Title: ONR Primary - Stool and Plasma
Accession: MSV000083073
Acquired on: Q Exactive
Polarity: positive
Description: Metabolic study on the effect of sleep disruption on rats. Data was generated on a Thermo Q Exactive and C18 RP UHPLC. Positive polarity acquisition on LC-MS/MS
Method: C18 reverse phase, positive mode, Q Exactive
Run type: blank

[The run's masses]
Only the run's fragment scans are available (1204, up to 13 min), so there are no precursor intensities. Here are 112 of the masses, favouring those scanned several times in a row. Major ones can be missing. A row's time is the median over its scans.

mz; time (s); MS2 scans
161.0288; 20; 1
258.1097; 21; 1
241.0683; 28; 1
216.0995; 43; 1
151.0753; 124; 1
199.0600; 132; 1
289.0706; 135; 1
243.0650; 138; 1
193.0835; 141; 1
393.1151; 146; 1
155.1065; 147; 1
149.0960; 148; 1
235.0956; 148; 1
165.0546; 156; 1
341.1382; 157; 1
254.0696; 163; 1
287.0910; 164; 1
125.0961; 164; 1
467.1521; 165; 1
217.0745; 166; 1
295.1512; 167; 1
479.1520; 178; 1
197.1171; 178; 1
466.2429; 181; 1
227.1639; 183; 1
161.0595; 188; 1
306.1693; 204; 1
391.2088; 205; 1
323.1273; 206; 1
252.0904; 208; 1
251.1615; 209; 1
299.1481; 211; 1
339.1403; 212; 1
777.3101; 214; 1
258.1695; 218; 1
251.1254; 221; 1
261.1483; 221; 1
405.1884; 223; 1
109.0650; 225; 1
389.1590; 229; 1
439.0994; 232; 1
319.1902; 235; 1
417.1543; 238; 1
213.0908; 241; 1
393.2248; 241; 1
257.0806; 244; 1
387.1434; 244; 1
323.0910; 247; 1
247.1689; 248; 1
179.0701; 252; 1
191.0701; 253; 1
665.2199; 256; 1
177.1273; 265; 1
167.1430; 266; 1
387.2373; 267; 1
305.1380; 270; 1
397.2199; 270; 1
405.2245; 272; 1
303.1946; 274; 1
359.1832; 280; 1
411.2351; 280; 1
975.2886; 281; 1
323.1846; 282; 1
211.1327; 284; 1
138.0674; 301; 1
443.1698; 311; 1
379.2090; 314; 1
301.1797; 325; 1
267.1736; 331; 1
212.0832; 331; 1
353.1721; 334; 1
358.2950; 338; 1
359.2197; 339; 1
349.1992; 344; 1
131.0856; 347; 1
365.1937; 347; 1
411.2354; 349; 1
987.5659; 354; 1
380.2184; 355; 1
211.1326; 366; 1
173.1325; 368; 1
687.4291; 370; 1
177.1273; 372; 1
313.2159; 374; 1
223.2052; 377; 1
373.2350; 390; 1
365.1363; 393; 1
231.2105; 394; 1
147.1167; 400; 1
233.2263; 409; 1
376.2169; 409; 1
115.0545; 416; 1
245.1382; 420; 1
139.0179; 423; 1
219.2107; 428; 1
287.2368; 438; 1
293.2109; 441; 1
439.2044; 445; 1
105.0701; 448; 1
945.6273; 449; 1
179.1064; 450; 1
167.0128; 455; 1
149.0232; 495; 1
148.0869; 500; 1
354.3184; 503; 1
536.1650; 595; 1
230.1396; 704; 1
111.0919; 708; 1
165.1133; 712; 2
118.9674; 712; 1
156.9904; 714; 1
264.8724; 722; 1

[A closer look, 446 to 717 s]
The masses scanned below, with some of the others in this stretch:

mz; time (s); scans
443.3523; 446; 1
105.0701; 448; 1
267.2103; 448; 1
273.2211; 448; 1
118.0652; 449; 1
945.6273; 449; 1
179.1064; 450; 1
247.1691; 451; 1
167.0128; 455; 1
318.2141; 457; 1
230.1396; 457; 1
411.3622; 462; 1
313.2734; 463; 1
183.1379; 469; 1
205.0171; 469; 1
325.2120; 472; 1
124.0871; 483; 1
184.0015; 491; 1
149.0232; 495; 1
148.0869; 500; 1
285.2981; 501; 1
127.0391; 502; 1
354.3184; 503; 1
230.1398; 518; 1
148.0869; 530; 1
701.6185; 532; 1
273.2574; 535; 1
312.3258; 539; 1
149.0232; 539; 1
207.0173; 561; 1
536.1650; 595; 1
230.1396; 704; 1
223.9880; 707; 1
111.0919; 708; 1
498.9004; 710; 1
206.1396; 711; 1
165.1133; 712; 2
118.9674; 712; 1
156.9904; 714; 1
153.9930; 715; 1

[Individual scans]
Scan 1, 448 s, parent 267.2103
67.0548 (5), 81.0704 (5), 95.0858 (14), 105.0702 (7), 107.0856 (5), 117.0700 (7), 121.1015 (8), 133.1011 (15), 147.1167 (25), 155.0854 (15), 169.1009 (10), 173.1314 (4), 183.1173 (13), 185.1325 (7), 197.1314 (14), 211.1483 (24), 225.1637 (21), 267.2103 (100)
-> The ion is C20H27+. Confidence 1.00.
Peaks: 67.0548 C5H7+; 81.0704 C6H9+ (loss of C14H18); 95.0858 C7H11+ (loss of C13H16); 105.0702 C8H9+ (loss of C12H18); 107.0856 C8H11+ (loss of C12H16); 117.0700 C9H9+ (loss of C11H18); 121.1015 C9H13+ (loss of C11H14); 133.1011 C10H13+ (loss of C10H14); 147.1167 C11H15+ (loss of C9H12); 155.0854 C12H11+ (loss of C8H16); 169.1009 C13H13+ (loss of C7H14); 183.1173 C14H15+ (loss of C6H12); 185.1325 C14H17+ (loss of C6H10); 211.1483 C16H19+ (loss of C4H8); 225.1637 C17H21+ (loss of C3H6); 267.2103 precursor

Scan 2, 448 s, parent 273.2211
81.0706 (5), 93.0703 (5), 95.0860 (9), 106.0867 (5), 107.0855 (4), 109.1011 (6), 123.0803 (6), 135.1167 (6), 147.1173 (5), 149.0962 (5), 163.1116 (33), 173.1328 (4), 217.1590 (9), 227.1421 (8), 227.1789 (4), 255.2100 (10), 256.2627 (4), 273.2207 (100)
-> The ion is C19H29O+. Confidence 1.00.
Peaks: 81.0706 C6H9+ (loss of C13H20O); 93.0703 C7H9+ (loss of C12H20O); 95.0860 C7H11+ (loss of C12H18O); 107.0855 C8H11+ (loss of C11H18O); 109.1011 C8H13+ (loss of C11H16O); 123.0803 C8H11O+ (loss of C11H18); 135.1167 C10H15+ (loss of C9H14O); 147.1173 C11H15+ (loss of C8H14O); 149.0962 C10H13O+ (loss of C9H16); 163.1116 C11H15O+ (loss of C8H14); 173.1328 C13H17+ (loss of C6H12O); 217.1590 C15H21O+ (loss of C4H8); 273.2207 precursor

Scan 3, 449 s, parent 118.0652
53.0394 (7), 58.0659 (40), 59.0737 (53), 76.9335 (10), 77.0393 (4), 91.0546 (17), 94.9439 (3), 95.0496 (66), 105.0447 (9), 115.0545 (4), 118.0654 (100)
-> The ion is C8H8N+.

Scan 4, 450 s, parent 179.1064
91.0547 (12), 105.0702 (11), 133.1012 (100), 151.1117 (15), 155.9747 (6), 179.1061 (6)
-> The ion is C11H15O2+. Confidence 1.00.
Peaks: 91.0547 C7H7+ (loss of C4H8O2); 105.0702 C8H9+ (loss of C3H6O2); 133.1012 C10H13+ (loss of CH2O2); 151.1117 C10H15O+ (loss of CO); 179.1061 precursor

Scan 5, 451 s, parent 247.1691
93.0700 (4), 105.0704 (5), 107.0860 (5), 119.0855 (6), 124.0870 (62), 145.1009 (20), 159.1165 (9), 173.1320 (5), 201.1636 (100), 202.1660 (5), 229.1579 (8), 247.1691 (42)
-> Ion formula probably C16H23O2+. A better scan would help confirm this. Confidence 0.76.
Peaks: 93.0700 C7H9+ (loss of C9H14O2); 105.0704 C8H9+ (loss of C8H14O2); 107.0860 C8H11+ (loss of C8H12O2); 119.0855 C9H11+ (loss of C7H12O2); 145.1009 C11H13+ (loss of C5H10O2); 159.1165 C12H15+ (loss of C4H8O2); 173.1320 C13H17+ (loss of C3H6O2); 201.1636 C15H21+ (loss of CH2O2); 247.1691 precursor

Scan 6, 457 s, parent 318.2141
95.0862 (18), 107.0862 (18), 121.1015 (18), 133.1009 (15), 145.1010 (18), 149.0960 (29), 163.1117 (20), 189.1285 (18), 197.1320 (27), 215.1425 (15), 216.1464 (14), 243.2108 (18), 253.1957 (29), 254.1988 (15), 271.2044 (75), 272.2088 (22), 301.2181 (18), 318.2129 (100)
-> Ion formula probably C20H29O3+. The selected precursor is its M+1 isotope peak. Confidence 0.77.

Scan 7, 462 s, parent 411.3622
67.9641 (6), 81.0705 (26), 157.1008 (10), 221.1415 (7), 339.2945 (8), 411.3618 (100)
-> The ion is C29H47O+. A better scan would help confirm this. Confidence 0.97.
Peaks: 81.0705 C6H9+; 157.1008 C12H13+; 411.3618 precursor

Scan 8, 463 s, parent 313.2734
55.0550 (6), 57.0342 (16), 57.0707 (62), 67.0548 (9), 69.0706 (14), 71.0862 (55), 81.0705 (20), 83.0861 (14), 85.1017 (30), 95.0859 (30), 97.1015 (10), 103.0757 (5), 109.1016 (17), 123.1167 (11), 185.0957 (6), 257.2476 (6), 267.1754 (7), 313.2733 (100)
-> Lipid MG 16:0 (C19H38O4, [M+H-H2O]+); chains and positions are not fixed. Confidence 0.91.
Peaks: 55.0550 C4H7+; 57.0342 C3H5O+; 57.0707 C4H9+; 67.0548 C5H7+; 69.0706 C5H9+; 71.0862 C5H11+; 81.0705 C6H9+; 83.0861 C6H11+; 85.1017 C6H13+; 95.0859 C7H11+; 97.1015 C7H13+; 103.0757 C5H11O2+; 109.1016 C8H13+; 123.1167 C9H15+ (loss of C10H22O3); 257.2476 C16H33O2+ (loss of C3H4O); 313.2733 precursor

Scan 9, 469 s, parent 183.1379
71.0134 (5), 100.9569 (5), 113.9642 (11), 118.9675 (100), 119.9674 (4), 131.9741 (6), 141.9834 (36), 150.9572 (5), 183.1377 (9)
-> C11H19O2+; most likely C11H18O2 as [M+H]+. No structure assigned. Much of the strong signal is not assigned to this ion.

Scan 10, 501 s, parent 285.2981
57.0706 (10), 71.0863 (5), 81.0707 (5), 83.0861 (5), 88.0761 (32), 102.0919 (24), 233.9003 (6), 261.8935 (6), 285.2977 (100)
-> Ion formula probably C18H38NO+. The selected precursor is its M+1 isotope peak. Confidence 0.73.

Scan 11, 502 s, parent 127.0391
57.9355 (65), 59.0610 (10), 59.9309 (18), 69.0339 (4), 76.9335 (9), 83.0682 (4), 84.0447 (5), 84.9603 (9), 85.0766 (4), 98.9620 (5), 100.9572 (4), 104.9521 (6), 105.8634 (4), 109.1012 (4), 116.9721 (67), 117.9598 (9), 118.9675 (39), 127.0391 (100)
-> Likely inorganic or metal-containing ion. Confidence 0.80.

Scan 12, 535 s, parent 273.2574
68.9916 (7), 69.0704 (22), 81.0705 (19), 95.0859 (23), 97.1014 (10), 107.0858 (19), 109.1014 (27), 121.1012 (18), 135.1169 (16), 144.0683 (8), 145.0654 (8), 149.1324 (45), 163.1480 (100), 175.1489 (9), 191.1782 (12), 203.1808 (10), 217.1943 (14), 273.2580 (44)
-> The ion is C20H33+. Confidence 1.00.
Peaks: 69.0704 C5H9+; 81.0705 C6H9+ (loss of C14H24); 95.0859 C7H11+ (loss of C13H22); 97.1014 C7H13+ (loss of C13H20); 107.0858 C8H11+ (loss of C12H22); 109.1014 C8H13+ (loss of C12H20); 121.1012 C9H13+ (loss of C11H20); 135.1169 C10H15+ (loss of C10H18); 149.1324 C11H17+ (loss of C9H16); 163.1480 C12H19+ (loss of C8H14); 175.1489 C13H19+ (loss of C7H14); 203.1808 C15H23+ (loss of C5H10); 273.2580 precursor

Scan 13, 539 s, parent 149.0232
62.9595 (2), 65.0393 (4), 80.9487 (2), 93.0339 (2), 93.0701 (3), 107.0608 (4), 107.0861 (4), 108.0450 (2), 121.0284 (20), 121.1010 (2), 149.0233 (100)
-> The ion is C8H5O3+. Confidence 1.00.
Peaks: 65.0393 C5H5+ (loss of C3O3); 93.0339 C6H5O+ (loss of C2O2); 121.0284 C7H5O2+ (loss of CO); 149.0233 precursor

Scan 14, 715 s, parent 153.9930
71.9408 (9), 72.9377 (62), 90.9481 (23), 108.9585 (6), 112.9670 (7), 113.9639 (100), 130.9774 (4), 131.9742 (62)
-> Likely inorganic or metal-containing ion. Confidence 0.80.

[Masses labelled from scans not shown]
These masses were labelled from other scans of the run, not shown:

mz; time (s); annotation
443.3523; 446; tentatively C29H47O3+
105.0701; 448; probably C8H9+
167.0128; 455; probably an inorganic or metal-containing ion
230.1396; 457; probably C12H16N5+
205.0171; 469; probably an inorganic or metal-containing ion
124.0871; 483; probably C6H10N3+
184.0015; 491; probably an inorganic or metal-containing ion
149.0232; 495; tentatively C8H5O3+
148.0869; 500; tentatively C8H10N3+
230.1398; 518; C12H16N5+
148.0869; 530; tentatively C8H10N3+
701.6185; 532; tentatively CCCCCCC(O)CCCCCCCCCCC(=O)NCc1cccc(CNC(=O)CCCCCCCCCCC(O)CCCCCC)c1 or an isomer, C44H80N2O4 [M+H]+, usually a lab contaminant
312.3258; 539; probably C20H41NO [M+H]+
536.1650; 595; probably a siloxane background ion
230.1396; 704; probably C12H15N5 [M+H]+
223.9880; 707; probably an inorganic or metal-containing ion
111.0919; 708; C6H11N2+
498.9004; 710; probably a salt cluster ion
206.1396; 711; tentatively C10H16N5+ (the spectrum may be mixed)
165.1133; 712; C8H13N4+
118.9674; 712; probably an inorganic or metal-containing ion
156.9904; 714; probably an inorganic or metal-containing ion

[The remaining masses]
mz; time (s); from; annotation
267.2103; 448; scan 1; C20H27+
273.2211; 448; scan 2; C19H29O+
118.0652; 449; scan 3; probably C8H8N+
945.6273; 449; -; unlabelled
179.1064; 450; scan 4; C11H15O2+
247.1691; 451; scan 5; tentatively C16H23O2+
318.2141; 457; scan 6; perhaps an isotope peak of C20H29O3+
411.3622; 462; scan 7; probably C29H47O+
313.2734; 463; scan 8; MG 16:0, C19H38O4 [M+H-H2O]+
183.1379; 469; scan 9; probably C11H18O2 [M+H]+ (the spectrum may be mixed)
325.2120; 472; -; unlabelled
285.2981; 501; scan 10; perhaps an isotope peak of C18H38NO+
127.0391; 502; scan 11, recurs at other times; probably an inorganic or metal-containing ion (perhaps background, or a peak's tail)
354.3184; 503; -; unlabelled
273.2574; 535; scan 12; C20H33+
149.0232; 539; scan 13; C8H5O3+
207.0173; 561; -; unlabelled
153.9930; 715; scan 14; probably an inorganic or metal-containing ion